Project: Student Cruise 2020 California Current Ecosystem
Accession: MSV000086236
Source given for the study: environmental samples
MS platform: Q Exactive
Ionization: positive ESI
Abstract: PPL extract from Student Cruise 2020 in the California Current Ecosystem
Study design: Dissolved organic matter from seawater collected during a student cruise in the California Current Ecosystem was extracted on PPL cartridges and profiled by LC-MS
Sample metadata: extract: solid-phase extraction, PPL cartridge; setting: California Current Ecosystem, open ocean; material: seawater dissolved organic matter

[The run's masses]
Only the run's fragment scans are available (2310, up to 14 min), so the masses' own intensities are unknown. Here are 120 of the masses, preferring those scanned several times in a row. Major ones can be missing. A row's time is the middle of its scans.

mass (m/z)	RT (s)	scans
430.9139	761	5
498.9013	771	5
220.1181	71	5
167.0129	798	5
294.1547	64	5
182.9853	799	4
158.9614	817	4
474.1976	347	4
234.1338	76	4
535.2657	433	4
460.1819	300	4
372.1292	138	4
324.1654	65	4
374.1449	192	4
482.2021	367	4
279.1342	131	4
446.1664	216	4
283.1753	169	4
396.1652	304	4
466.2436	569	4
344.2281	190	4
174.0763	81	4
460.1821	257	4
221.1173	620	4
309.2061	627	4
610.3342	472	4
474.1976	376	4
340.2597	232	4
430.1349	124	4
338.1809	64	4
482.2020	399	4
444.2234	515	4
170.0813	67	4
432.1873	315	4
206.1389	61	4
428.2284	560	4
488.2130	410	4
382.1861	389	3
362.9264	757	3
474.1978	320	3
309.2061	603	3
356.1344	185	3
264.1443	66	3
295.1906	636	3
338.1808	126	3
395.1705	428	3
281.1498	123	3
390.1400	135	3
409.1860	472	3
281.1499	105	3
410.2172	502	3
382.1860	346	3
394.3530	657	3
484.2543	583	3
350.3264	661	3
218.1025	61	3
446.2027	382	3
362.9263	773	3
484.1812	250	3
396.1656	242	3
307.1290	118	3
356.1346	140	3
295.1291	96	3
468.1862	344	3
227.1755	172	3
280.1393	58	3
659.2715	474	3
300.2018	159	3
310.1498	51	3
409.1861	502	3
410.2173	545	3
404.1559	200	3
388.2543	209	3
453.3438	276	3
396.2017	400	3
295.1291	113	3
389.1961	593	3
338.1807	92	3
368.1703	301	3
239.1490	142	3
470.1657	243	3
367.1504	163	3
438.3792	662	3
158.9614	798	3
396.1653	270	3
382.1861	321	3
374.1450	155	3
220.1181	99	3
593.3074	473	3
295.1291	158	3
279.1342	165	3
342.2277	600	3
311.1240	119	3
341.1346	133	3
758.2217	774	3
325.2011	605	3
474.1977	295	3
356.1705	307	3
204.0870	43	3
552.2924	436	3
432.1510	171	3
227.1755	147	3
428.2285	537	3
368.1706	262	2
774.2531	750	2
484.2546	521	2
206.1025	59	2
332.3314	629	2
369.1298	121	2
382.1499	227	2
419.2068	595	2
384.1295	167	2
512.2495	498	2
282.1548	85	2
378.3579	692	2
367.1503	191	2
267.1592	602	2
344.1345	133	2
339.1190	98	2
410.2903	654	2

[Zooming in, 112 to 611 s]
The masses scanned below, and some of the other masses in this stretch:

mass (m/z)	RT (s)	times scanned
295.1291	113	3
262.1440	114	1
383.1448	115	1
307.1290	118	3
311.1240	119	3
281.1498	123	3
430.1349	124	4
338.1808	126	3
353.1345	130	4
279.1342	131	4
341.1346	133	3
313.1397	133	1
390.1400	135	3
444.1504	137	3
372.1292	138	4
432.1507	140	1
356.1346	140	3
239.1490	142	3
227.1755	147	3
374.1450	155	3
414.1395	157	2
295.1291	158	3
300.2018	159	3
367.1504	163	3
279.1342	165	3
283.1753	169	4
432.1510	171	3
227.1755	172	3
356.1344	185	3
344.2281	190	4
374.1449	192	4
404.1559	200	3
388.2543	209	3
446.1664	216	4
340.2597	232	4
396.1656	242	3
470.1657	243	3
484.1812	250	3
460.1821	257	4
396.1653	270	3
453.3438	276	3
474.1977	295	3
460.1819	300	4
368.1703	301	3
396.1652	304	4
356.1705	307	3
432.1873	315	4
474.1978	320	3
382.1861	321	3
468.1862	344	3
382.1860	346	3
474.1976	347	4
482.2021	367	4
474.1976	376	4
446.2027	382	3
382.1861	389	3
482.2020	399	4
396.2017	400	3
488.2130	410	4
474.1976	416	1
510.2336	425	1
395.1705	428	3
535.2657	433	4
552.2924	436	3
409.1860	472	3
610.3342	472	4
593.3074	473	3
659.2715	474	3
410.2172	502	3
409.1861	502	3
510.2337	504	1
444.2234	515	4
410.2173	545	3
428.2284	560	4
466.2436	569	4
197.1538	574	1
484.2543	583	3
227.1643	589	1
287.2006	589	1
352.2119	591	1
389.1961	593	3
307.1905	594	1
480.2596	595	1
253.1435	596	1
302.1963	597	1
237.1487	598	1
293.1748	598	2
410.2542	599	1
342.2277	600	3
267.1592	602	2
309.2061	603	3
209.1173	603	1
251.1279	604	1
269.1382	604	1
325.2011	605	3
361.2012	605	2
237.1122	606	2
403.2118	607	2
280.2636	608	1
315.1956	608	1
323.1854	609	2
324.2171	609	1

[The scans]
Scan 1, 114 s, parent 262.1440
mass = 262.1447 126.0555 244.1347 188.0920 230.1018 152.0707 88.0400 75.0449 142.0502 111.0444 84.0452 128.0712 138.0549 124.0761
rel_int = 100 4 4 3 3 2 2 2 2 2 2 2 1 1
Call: Ion formula C15H20NO3+; adduct and structure open.
Fragment ions:
- 262.1447 precursor
- 244.1347 C15H18NO2+ loss of H2O
- 152.0707 C8H10NO2+
- 142.0502 C6H8NO3+
- 138.0549 C7H8NO2+
- 128.0712 C6H10NO2+
- 126.0555 C6H8NO2+
- 124.0761 C7H10NO+
- 111.0444 C6H7O2+
- 88.0400 C3H6NO2+
- 84.0452 C4H6NO+
- 75.0449 C3H7O2+

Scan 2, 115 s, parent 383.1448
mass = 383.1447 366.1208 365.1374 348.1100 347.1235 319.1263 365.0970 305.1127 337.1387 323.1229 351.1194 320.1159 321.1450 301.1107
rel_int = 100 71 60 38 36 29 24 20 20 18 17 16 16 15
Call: Best ion formula, uncertain: C17H23N2O8+.
Fragment ions:
- 383.1447 precursor
- 366.1208 C17H20NO8+ loss of NH3
- 365.1374 C17H21N2O7+ loss of H2O
- 351.1194 C16H19N2O7+ loss of CH4O
- 348.1100 C17H18NO7+ loss of H2O + NH3
- 347.1235 C17H19N2O6+ loss of 2 H2O
- 321.1450 C16H21N2O5+ loss of CH2O3
- 319.1263 C13H21NO8+•
- 305.1127 C12H19NO8+•

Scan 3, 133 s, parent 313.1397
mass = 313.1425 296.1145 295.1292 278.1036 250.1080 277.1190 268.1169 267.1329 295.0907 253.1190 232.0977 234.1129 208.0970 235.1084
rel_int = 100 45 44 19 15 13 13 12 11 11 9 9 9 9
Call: Ion formula C14H21N2O6+; adduct and structure open.
Fragment ions:
- 313.1425 precursor
- 296.1145 C14H18NO6+ loss of NH3
- 295.1292 C14H19N2O5+ loss of H2O
- 278.1036 C14H16NO5+ loss of H2O + NH3
- 277.1190 C14H17N2O4+ loss of 2 H2O
- 253.1190 C12H17N2O4+ loss of C2H4O2
- 250.1080 C13H16NO4+ loss of CH5NO2
- 235.1084 C12H15N2O3+ loss of C2H6O3
- 234.1129 C13H16NO3+ loss of CH5NO3
- 232.0977 C13H14NO3+
- 208.0970 C11H14NO3+

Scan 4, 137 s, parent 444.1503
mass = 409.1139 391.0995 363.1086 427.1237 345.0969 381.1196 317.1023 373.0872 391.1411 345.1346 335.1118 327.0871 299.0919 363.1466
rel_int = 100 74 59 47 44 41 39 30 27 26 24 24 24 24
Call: Ion C19H26NO11+, likely [M+NH4]+ of C19H22O11; structure open.
Fragment ions:
- 427.1237 C19H23O11+ loss of NH3
- 409.1139 C19H21O10+ loss of H2O + NH3
- 381.1196 C18H21O9+ loss of CH5NO2
- 363.1086 C18H19O8+
- 345.0969 C18H17O7+
- 327.0871 C18H15O6+
- 317.1023 C17H17O6+
- 299.0919 C17H15O5+

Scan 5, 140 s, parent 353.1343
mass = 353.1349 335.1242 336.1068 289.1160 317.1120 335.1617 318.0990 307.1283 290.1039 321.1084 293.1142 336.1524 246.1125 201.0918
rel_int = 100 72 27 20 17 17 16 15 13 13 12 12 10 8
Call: Ion formula C16H21N2O7+; adduct and structure open.
Fragment ions:
- 353.1349 precursor
- 335.1242 C16H19N2O6+ loss of H2O
- 321.1084 C15H17N2O6+ loss of CH4O
- 318.0990 C16H16NO6+ loss of H2O + NH3
- 293.1142 C14H17N2O5+ loss of C2H4O2
- 290.1039 C15H16NO5+ loss of CH5NO2
- 289.1160 C12H19NO7+•
- 246.1125 C14H16NO3+
- 201.0918 C13H13O2+

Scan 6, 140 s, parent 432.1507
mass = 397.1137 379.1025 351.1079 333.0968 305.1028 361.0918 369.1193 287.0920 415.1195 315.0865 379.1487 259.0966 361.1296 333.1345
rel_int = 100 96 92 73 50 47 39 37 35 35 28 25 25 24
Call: Ion formula C18H26NO11+; adduct and structure open.
Fragment ions:
- 397.1137 C18H21O10+ loss of H2O + NH3
- 379.1487 C15H25NO10+•
- 379.1025 C18H19O9+ loss of 2 H2O + NH3
- 369.1193 C17H21O9+ loss of CH5NO2
- 361.0918 C18H17O8+
- 351.1079 C17H19O8+
- 333.0968 C17H17O7+
- 315.0865 C17H15O6+
- 305.1028 C16H17O6+
- 287.0920 C16H15O5+
- 259.0966 C15H15O4+

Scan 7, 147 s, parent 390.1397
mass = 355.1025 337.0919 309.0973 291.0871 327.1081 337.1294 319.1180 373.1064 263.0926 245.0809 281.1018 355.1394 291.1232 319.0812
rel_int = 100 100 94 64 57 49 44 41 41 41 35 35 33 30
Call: Ion C16H24NO10+, likely [M+NH4]+ of C16H20O10; structure open.
Fragment ions:
- 355.1025 C16H19O9+ loss of H2O + NH3
- 337.0919 C16H17O8+ loss of 2 H2O + NH3
- 327.1081 C15H19O8+ loss of CH5NO2
- 319.0812 C16H15O7+
- 309.0973 C15H17O7+
- 291.0871 C15H15O6+
- 281.1018 C14H17O6+
- 263.0926 C14H15O5+
- 245.0809 C14H13O4+

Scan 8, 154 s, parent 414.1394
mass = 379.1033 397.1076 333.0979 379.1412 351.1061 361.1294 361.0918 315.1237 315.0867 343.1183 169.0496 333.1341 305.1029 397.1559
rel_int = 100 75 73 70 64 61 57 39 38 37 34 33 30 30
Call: Ion formula C18H24NO10+; adduct and structure open.
Fragment ions:
- 379.1033 C18H19O9+ loss of H2O + NH3
- 361.0918 C18H17O8+ loss of 2 H2O + NH3
- 333.0979 C17H17O7+
- 315.0867 C17H15O6+
- 305.1029 C16H17O6+
- 169.0496 C8H9O4+

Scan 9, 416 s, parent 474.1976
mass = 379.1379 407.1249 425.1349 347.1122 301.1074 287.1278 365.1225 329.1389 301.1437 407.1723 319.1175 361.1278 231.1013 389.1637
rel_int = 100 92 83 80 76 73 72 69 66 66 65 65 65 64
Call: Ion C21H32NO11+, likely [M+NH4]+ of C21H28O11; structure open.

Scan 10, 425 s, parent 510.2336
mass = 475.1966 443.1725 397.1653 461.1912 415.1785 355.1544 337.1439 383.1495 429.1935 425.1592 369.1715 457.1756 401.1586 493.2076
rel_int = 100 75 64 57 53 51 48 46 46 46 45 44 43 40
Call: Best ion formula, uncertain: C25H36NO10+.
Fragment ions:
- 493.2076 C25H33O10+ loss of NH3
- 475.1966 C25H31O9+ loss of H2O + NH3
- 443.1725 C24H27O8+
- 429.1935 C24H29O7+
- 425.1592 C24H25O7+
- 415.1785 C23H27O7+
- 397.1653 C23H25O6+
- 383.1495 C22H23O6+
- 369.1715 C22H25O5+

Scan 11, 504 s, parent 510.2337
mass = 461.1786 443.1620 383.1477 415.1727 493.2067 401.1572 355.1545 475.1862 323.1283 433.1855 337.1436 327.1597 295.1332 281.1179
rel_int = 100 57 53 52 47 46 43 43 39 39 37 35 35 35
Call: Ion formula C25H36NO10+; adduct and structure open.

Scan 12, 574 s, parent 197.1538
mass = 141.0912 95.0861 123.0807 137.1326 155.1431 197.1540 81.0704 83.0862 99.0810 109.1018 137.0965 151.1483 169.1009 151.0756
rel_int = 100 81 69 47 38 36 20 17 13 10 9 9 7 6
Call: Ion formula C12H21O2+; adduct and structure open.
Fragment ions:
- 197.1540 precursor
- 155.1431 C10H19O+ loss of C2H2O
- 151.1483 C11H19+ loss of CH2O2
- 141.0912 C8H13O2+ loss of C4H8
- 137.1326 C10H17+ loss of C2H4O2
- 137.0965 C9H13O+ loss of C3H8O
- 123.0807 C8H11O+ loss of C4H10O
- 109.1018 C8H13+ loss of C4H8O2
- 99.0810 C6H11O+ loss of C6H10O
- 95.0861 C7H11+
- 83.0862 C6H11+
- 81.0704 C6H9+

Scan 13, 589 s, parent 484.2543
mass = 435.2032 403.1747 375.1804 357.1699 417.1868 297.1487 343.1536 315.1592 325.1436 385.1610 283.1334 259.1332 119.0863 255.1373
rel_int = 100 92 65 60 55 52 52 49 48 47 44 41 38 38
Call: Ion C24H38NO9+, likely [M+NH4]+ of C24H34O9; structure open.
Fragment ions:
- 435.2032 C23H31O8+
- 375.1804 C21H27O6+
- 357.1699 C21H25O5+
- 259.1332 C16H19O3+
- 119.0863 C9H11+

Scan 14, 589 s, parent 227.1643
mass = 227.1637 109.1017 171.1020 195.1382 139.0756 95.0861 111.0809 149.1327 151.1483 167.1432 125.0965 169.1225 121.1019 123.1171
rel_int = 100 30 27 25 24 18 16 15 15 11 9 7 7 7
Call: Ion C13H23O3+, likely [M+H]+ of C13H22O3; structure open.
Fragment ions:
- 227.1637 precursor
- 195.1382 C12H19O2+ loss of CH4O
- 171.1020 C9H15O3+ loss of C4H8
- 169.1225 C10H17O2+ loss of C3H6O
- 167.1432 C11H19O+ loss of C2H4O2
- 151.1483 C11H19+ loss of C2H4O3
- 149.1327 C11H17+ loss of C2H6O3
- 139.0756 C8H11O2+ loss of C5H12O
- 125.0965 C8H13O+
- 123.1171 C9H15+
- 121.1019 C9H13+
- 111.0809 C7H11O+
- 109.1017 C8H13+
- 95.0861 C7H11+

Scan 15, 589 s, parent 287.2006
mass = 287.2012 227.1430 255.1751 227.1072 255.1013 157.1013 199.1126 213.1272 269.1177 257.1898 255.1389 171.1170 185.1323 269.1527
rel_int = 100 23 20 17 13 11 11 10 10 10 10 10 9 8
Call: Ion formula C19H27O2+; adduct and structure open.
Fragment ions:
- 287.2012 precursor
- 257.1898 C18H25O+ loss of CH2O
- 255.1751 C18H23O+ loss of CH4O
- 227.1430 C16H19O+ loss of C3H8O
- 213.1272 C15H17O+ loss of C4H10O
- 199.1126 C14H15O+ loss of C5H12O
- 185.1323 C14H17+
- 171.1170 C13H15+
- 157.1013 C12H13+

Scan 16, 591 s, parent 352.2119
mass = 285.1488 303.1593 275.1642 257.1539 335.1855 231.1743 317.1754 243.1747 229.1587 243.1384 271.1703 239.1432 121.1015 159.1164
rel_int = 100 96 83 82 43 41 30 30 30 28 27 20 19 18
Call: Ion C19H30NO5+, likely [M+NH4]+ of C19H26O5; structure open.
Fragment ions:
- 335.1855 C19H27O5+ loss of NH3
- 317.1754 C19H25O4+ loss of H2O + NH3
- 303.1593 C18H23O4+
- 285.1488 C18H21O3+
- 275.1642 C17H23O3+ loss of C2H7NO2
- 271.1703 C18H23O2+
- 257.1539 C17H21O2+
- 243.1747 C17H23O+
- 243.1384 C16H19O2+
- 239.1432 C17H19O+
- 231.1743 C16H23O+
- 229.1587 C16H21O+
- 121.1015 C9H13+

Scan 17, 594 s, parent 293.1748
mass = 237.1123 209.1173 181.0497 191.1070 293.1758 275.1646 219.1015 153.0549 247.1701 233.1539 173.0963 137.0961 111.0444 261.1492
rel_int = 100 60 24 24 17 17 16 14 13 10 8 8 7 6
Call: Ion C17H25O4+, likely [M+H]+ of C17H24O4; structure open.
Fragment ions:
- 293.1758 precursor
- 275.1646 C17H23O3+ loss of H2O
- 261.1492 C16H21O3+ loss of CH4O
- 247.1701 C16H23O2+ loss of CH2O2
- 237.1123 C13H17O4+ loss of C4H8
- 233.1539 C15H21O2+ loss of C2H4O2
- 219.1015 C13H15O3+ loss of C4H10O
- 209.1173 C12H17O3+ loss of C5H8O
- 191.1070 C12H15O2+
- 181.0497 C9H9O4+
- 173.0963 C12H13O+
- 153.0549 C8H9O3+
- 137.0961 C9H13O+
- 111.0444 C6H7O2+

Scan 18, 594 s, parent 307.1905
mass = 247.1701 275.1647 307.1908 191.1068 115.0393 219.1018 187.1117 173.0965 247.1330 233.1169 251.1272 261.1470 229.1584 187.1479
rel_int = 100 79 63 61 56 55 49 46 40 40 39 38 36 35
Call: Ion formula C18H27O4+; adduct and structure open.
Fragment ions:
- 307.1908 precursor
- 275.1647 C17H23O3+ loss of CH4O
- 247.1701 C16H23O2+ loss of C2H4O2
- 247.1330 C15H19O3+ loss of C3H8O
- 219.1018 C13H15O3+ loss of C5H12O
- 191.1068 C12H15O2+
- 187.1479 C14H19+
- 187.1117 C13H15O+
- 173.0965 C12H13O+
- 115.0393 C5H7O3+

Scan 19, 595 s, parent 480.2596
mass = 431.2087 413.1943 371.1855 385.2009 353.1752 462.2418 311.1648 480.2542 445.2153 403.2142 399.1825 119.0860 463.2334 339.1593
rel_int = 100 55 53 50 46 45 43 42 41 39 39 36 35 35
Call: Ion C25H38NO8+, likely [M+NH4]+ of C25H34O8; structure open.
Fragment ions:
- 463.2334 C25H35O8+ loss of NH3
- 431.2087 C24H31O7+
- 403.2142 C23H31O6+ loss of C2H7NO2
- 399.1825 C23H27O6+
- 385.2009 C23H29O5+
- 371.1855 C22H27O5+
- 353.1752 C22H25O4+
- 119.0860 C9H11+

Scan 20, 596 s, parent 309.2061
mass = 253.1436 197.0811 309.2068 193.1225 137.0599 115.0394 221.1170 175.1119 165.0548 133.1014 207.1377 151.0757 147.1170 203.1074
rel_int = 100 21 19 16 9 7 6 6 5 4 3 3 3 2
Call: Ion formula C18H29O4+; adduct and structure open.
Fragment ions:
- 309.2068 precursor
- 253.1436 C14H21O4+ loss of C4H8
- 221.1170 C13H17O3+ loss of C5H12O
- 197.0811 C10H13O4+
- 193.1225 C12H17O2+
- 175.1119 C12H15O+
- 165.0548 C9H9O3+
- 137.0599 C8H9O2+
- 133.1014 C10H13+
- 115.0394 C5H7O3+

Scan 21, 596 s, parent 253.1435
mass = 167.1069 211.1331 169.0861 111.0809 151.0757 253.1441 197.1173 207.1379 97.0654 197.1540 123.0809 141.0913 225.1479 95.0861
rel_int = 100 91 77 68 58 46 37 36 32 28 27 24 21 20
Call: Ion formula C14H21O4+; adduct and structure open.
Fragment ions:
- 253.1441 precursor
- 211.1331 C12H19O3+ loss of C2H2O
- 207.1379 C13H19O2+ loss of CH2O2
- 197.1540 C12H21O2+ loss of C2O2
- 197.1173 C11H17O3+ loss of C3H4O
- 169.0861 C9H13O3+ loss of C5H8O
- 167.1069 C10H15O2+ loss of C4H6O2
- 151.0757 C9H11O2+
- 141.0913 C8H13O2+
- 123.0809 C8H11O+
- 111.0809 C7H11O+
- 97.0654 C6H9O+
- 95.0861 C7H11+

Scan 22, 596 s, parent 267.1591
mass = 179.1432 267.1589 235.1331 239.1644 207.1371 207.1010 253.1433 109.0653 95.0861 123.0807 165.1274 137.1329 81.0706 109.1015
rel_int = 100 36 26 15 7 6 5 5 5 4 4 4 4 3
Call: Ion formula C15H23O4+; adduct and structure open.
Fragment ions:
- 267.1589 precursor
- 253.1433 C14H21O4+ loss of CH2
- 239.1644 C14H23O3+ loss of CO
- 235.1331 C14H19O3+ loss of CH4O
- 179.1432 C12H19O+ loss of C3H4O3
- 165.1274 C11H17O+
- 123.0807 C8H11O+
- 109.0653 C7H9O+
- 95.0861 C7H11+

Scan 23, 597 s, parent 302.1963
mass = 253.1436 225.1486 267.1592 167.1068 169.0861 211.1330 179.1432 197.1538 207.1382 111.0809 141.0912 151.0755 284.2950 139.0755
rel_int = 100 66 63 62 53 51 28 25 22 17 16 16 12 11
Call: Ion formula C15H28NO5+; adduct and structure open.
Fragment ions:
- 267.1592 C15H23O4+ loss of H2O + NH3
- 253.1436 C14H21O4+
- 225.1486 C13H21O3+ loss of C2H7NO2
- 211.1330 C12H19O3+ loss of C3H9NO2
- 207.1382 C13H19O2+
- 197.1538 C12H21O2+
- 179.1432 C12H19O+
- 169.0861 C9H13O3+
- 167.1068 C10H15O2+
- 151.0755 C9H11O2+
- 141.0912 C8H13O2+
- 139.0755 C8H11O2+
- 111.0809 C7H11O+

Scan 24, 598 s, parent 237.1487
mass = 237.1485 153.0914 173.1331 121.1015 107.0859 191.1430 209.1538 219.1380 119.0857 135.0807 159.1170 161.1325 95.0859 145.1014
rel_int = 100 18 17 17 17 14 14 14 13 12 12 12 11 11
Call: Ion formula C14H21O3+; adduct and structure open.
Fragment ions:
- 237.1485 precursor
- 219.1380 C14H19O2+ loss of H2O
- 209.1538 C13H21O2+ loss of CO
- 191.1430 C13H19O+ loss of CH2O2
- 173.1331 C13H17+ loss of CH2O2 + H2O
- 161.1325 C12H17+ loss of C2H4O3
- 159.1170 C12H15+ loss of C2H6O3
- 153.0914 C9H13O2+ loss of C5H8O
- 145.1014 C11H13+ loss of C3H8O3
- 135.0807 C9H11O+
- 121.1015 C9H13+
- 119.0857 C9H11+
- 107.0859 C8H11+
- 95.0859 C7H11+

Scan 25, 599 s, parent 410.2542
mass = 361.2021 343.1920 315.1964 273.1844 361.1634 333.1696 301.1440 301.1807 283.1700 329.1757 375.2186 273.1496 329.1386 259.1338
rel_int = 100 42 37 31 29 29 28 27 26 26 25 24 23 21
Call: Ion C22H36NO6+, likely [M+NH4]+ of C22H32O6; structure open.
Fragment ions:
- 375.2186 C22H31O5+ loss of H2O + NH3
- 361.2021 C21H29O5+
- 343.1920 C21H27O4+
- 333.1696 C19H25O5+
- 329.1757 C20H25O4+
- 315.1964 C20H27O3+
- 301.1807 C19H25O3+
- 283.1700 C19H23O2+

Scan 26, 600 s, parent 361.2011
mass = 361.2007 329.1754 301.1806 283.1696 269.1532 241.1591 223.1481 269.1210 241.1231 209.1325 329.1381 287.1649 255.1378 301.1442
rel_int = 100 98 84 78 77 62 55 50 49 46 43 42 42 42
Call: Ion formula C21H29O5+; adduct and structure open.
Fragment ions:
- 361.2007 precursor
- 329.1754 C20H25O4+ loss of CH4O
- 301.1806 C19H25O3+ loss of C2H4O2
- 301.1442 C18H21O4+ loss of C3H8O
- 287.1649 C18H23O3+ loss of C3H6O2
- 283.1696 C19H23O2+ loss of C2H6O3
- 255.1378 C17H19O2+
- 241.1591 C17H21O+
- 241.1231 C16H17O2+
- 223.1481 C17H19+
- 209.1325 C16H17+

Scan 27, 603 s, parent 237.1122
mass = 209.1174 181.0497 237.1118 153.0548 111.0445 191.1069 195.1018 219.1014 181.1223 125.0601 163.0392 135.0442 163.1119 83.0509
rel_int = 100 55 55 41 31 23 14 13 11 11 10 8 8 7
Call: Ion formula C13H17O4+; adduct and structure open.
Fragment ions:
- 237.1118 precursor
- 219.1014 C13H15O3+ loss of H2O
- 209.1174 C12H17O3+ loss of CO
- 195.1018 C11H15O3+ loss of C2H2O
- 191.1069 C12H15O2+ loss of CH2O2
- 181.1223 C11H17O2+ loss of C2O2
- 181.0497 C9H9O4+ loss of C4H8
- 163.1119 C11H15O+ loss of C2H2O3
- 163.0392 C9H7O3+ loss of C4H10O
- 153.0548 C8H9O3+ loss of C5H8O
- 135.0442 C8H7O2+
- 125.0601 C7H9O2+
- 111.0445 C6H7O2+

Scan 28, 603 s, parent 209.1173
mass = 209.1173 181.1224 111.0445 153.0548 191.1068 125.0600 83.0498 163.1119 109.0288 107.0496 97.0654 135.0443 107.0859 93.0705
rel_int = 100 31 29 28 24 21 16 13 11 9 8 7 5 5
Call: Ion formula C12H17O3+; adduct and structure open.
Fragment ions:
- 209.1173 precursor
- 191.1068 C12H15O2+ loss of H2O
- 181.1224 C11H17O2+ loss of CO
- 163.1119 C11H15O+ loss of CH2O2
- 153.0548 C8H9O3+ loss of C4H8
- 135.0443 C8H7O2+ loss of C4H10O
- 125.0600 C7H9O2+ loss of C5H8O
- 111.0445 C6H7O2+ loss of C6H10O
- 109.0288 C6H5O2+
- 107.0859 C8H11+
- 107.0496 C7H7O+
- 97.0654 C6H9O+
- 93.0705 C7H9+
- 83.0498 C5H7O+

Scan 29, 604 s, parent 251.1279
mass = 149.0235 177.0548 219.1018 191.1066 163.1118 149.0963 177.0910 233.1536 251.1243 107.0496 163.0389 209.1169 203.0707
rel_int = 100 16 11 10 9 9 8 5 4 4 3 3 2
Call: Ion C14H19O4+, likely [M+H]+ of C14H18O4; structure open. Class: Benzene and substituted derivatives.
Fragment ions:
- 219.1018 C13H15O3+ loss of CH4O
- 191.1066 C12H15O2+ loss of C2H4O2
- 177.0910 C11H13O2+ loss of C3H6O2
- 177.0548 C10H9O3+ loss of C4H10O
- 163.1118 C11H15O+ loss of C3H4O3
- 149.0963 C10H13O+
- 149.0235 C8H5O3+

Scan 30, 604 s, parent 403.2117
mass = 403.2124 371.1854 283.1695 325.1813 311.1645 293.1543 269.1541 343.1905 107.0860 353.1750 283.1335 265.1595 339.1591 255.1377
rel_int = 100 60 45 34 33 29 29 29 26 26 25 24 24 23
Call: Ion formula C23H31O6+; adduct and structure open.
Fragment ions:
- 403.2124 precursor
- 371.1854 C22H27O5+ loss of CH4O
- 353.1750 C22H25O4+
- 343.1905 C21H27O4+ loss of C2H4O2
- 339.1591 C21H23O4+
- 325.1813 C21H25O3+ loss of C2H6O3
- 311.1645 C20H23O3+ loss of C3H8O3
- 293.1543 C20H21O2+
- 283.1695 C19H23O2+
- 283.1335 C18H19O3+
- 269.1541 C18H21O2+
- 265.1595 C19H21O+
- 107.0860 C8H11+

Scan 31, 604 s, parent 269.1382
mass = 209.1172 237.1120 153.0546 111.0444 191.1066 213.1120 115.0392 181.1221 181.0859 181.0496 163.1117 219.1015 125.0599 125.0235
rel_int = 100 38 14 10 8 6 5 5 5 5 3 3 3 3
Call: Ion formula C14H21O5+; adduct and structure open.
Fragment ions:
- 237.1120 C13H17O4+ loss of CH4O
- 213.1120 C11H17O4+ loss of C3H4O
- 209.1172 C12H17O3+ loss of C2H4O2
- 191.1066 C12H15O2+ loss of C2H6O3
- 181.1221 C11H17O2+ loss of C3H4O3
- 181.0859 C10H13O3+ loss of C4H8O2
- 181.0496 C9H9O4+ loss of C5H12O
- 153.0546 C8H9O3+
- 115.0392 C5H7O3+
- 111.0444 C6H7O2+

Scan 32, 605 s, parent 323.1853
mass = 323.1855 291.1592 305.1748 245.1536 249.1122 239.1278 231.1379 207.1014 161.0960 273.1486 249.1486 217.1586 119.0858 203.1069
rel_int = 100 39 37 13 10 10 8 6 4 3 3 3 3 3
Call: Ion C18H27O5+, likely [M+H]+ of C18H26O5; structure open.
Fragment ions:
- 323.1855 precursor
- 305.1748 C18H25O4+ loss of H2O
- 291.1592 C17H23O4+ loss of CH4O
- 273.1486 C17H21O3+
- 249.1486 C15H21O3+ loss of C3H6O2
- 249.1122 C14H17O4+ loss of C4H10O
- 245.1536 C16H21O2+ loss of C2H6O3
- 239.1278 C13H19O4+ loss of C5H8O
- 231.1379 C15H19O2+ loss of C3H8O3
- 217.1586 C15H21O+
- 207.1014 C12H15O3+
- 203.1069 C13H15O2+
- 161.0960 C11H13O+
- 119.0858 C9H11+

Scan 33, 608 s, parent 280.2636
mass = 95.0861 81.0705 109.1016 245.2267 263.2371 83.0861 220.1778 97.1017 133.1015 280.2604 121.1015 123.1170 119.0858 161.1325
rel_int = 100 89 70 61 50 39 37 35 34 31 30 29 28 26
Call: Ion formula C18H34NO+; adduct and structure open.
Fragment ions:
- 263.2371 C18H31O+ loss of NH3
- 245.2267 C18H29+ loss of H2O + NH3
- 133.1015 C10H13+
- 123.1170 C9H15+
- 121.1015 C9H13+
- 119.0858 C9H11+
- 109.1016 C8H13+
- 97.1017 C7H13+
- 95.0861 C7H11+
- 83.0861 C6H11+
- 81.0705 C6H9+

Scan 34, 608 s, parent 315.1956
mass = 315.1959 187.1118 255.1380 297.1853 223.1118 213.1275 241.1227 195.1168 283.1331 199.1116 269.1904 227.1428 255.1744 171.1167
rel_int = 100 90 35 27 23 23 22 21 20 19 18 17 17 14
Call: Ion formula C20H27O3+; adduct and structure open.
Fragment ions:
- 315.1959 precursor
- 297.1853 C20H25O2+ loss of H2O
- 269.1904 C19H25O+ loss of CH2O2
- 255.1744 C18H23O+ loss of C2H4O2
- 255.1380 C17H19O2+ loss of C3H8O
- 241.1227 C16H17O2+ loss of C4H10O
- 213.1275 C15H17O+
- 199.1116 C14H15O+
- 195.1168 C15H15+
- 187.1118 C13H15O+
- 171.1167 C13H15+

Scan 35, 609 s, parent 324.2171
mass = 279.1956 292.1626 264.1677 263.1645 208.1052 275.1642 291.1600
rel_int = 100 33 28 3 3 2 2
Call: Ion formula C18H30NO4+; adduct and structure open.
Fragment ions:
- 279.1956 C17H27O3+ loss of CH3NO

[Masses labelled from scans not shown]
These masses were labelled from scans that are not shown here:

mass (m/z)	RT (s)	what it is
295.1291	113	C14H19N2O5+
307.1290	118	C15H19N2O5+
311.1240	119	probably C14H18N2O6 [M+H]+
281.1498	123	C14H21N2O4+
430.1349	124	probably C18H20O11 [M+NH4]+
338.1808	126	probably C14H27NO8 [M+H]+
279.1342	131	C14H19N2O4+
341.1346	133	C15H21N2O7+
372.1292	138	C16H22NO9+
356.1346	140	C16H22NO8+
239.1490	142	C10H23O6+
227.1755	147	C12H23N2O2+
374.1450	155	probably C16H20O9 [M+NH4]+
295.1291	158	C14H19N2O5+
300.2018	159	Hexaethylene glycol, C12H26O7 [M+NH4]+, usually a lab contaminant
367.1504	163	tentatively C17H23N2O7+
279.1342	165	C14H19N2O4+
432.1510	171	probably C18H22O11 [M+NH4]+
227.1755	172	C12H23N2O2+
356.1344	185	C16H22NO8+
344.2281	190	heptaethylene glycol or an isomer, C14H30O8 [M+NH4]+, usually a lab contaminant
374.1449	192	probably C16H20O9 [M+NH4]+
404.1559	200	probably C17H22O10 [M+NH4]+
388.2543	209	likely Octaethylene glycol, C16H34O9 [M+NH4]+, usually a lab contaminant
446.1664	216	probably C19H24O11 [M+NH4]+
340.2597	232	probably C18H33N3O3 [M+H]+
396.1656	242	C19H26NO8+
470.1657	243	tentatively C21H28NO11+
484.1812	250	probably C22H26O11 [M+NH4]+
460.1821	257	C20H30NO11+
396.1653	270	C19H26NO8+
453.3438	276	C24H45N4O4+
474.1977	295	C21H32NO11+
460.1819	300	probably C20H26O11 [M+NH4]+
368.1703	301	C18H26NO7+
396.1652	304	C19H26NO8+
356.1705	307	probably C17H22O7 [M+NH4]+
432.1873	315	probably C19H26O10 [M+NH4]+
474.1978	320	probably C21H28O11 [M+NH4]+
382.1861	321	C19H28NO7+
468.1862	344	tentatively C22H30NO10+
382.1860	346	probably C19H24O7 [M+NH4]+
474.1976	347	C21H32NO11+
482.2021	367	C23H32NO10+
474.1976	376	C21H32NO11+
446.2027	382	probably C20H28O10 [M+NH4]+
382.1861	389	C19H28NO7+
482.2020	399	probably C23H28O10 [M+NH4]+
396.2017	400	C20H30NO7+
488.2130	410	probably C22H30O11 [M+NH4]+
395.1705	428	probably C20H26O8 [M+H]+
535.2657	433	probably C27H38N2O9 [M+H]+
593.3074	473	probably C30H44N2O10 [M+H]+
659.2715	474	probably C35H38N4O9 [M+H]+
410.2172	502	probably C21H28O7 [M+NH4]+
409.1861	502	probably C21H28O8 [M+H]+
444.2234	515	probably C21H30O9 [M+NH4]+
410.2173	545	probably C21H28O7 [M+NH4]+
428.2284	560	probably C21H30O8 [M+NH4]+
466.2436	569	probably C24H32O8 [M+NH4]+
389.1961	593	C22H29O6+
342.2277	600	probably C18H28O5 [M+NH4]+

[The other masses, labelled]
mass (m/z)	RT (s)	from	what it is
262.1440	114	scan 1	C15H20NO3+
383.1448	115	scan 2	tentatively C17H23N2O8+
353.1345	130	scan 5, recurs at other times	C16H21N2O7+ (perhaps background, or a peak's tail)
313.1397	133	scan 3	C14H21N2O6+
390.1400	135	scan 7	probably C16H20O10 [M+NH4]+
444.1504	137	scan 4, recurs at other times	probably C19H22O11 [M+NH4]+ (perhaps background, or a peak's tail)
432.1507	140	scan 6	C18H26NO11+
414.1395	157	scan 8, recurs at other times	C18H24NO10+ (perhaps background, or a peak's tail)
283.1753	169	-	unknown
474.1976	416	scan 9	probably C21H28O11 [M+NH4]+
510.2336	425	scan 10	tentatively C25H36NO10+
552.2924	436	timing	probably [M+NH4]+ of the molecule that gives 535.2657 (C27H38N2O9)
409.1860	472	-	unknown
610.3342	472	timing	probably [M+NH4]+ of the molecule that gives 593.3074 (C30H44N2O10)
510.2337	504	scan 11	probably C25H36NO10+
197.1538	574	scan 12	C12H21O2+
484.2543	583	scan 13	probably C24H34O9 [M+NH4]+
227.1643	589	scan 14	probably C13H22O3 [M+H]+
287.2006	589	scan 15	C19H27O2+
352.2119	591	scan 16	probably C19H26O5 [M+NH4]+
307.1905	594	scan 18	C18H27O4+
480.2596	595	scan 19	probably C25H34O8 [M+NH4]+
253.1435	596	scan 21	C14H21O4+
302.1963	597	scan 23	C15H28NO5+
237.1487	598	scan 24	C14H21O3+
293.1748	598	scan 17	probably C17H24O4 [M+H]+
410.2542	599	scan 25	probably C22H32O6 [M+NH4]+
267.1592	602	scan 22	C15H23O4+
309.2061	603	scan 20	C18H29O4+
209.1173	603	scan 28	C12H17O3+
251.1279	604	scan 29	probably C14H18O4 [M+H]+
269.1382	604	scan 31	C14H21O5+
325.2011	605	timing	probably [M+H]+ of the molecule that gives 342.2277 (C18H28O5)
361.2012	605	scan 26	C21H29O5+
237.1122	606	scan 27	C13H17O4+
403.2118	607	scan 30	C23H31O6+
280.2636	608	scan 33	C18H34NO+
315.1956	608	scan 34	C20H27O3+
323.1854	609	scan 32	probably C18H26O5 [M+H]+
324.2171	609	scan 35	C18H30NO4+

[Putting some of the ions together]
- At 433 s, 2 masses probably come from one molecule, C27H38N2O9: 535.2657 [M+H]+ and 552.2924 [M+NH4]+.
- At 473 s, 2 masses probably come from one molecule, C30H44N2O10: 593.3074 [M+H]+ and 610.3342 [M+NH4]+.
- At 600 s, 2 masses probably come from one molecule, C18H28O5: 342.2277 [M+NH4]+ and 325.2011 [M+H]+.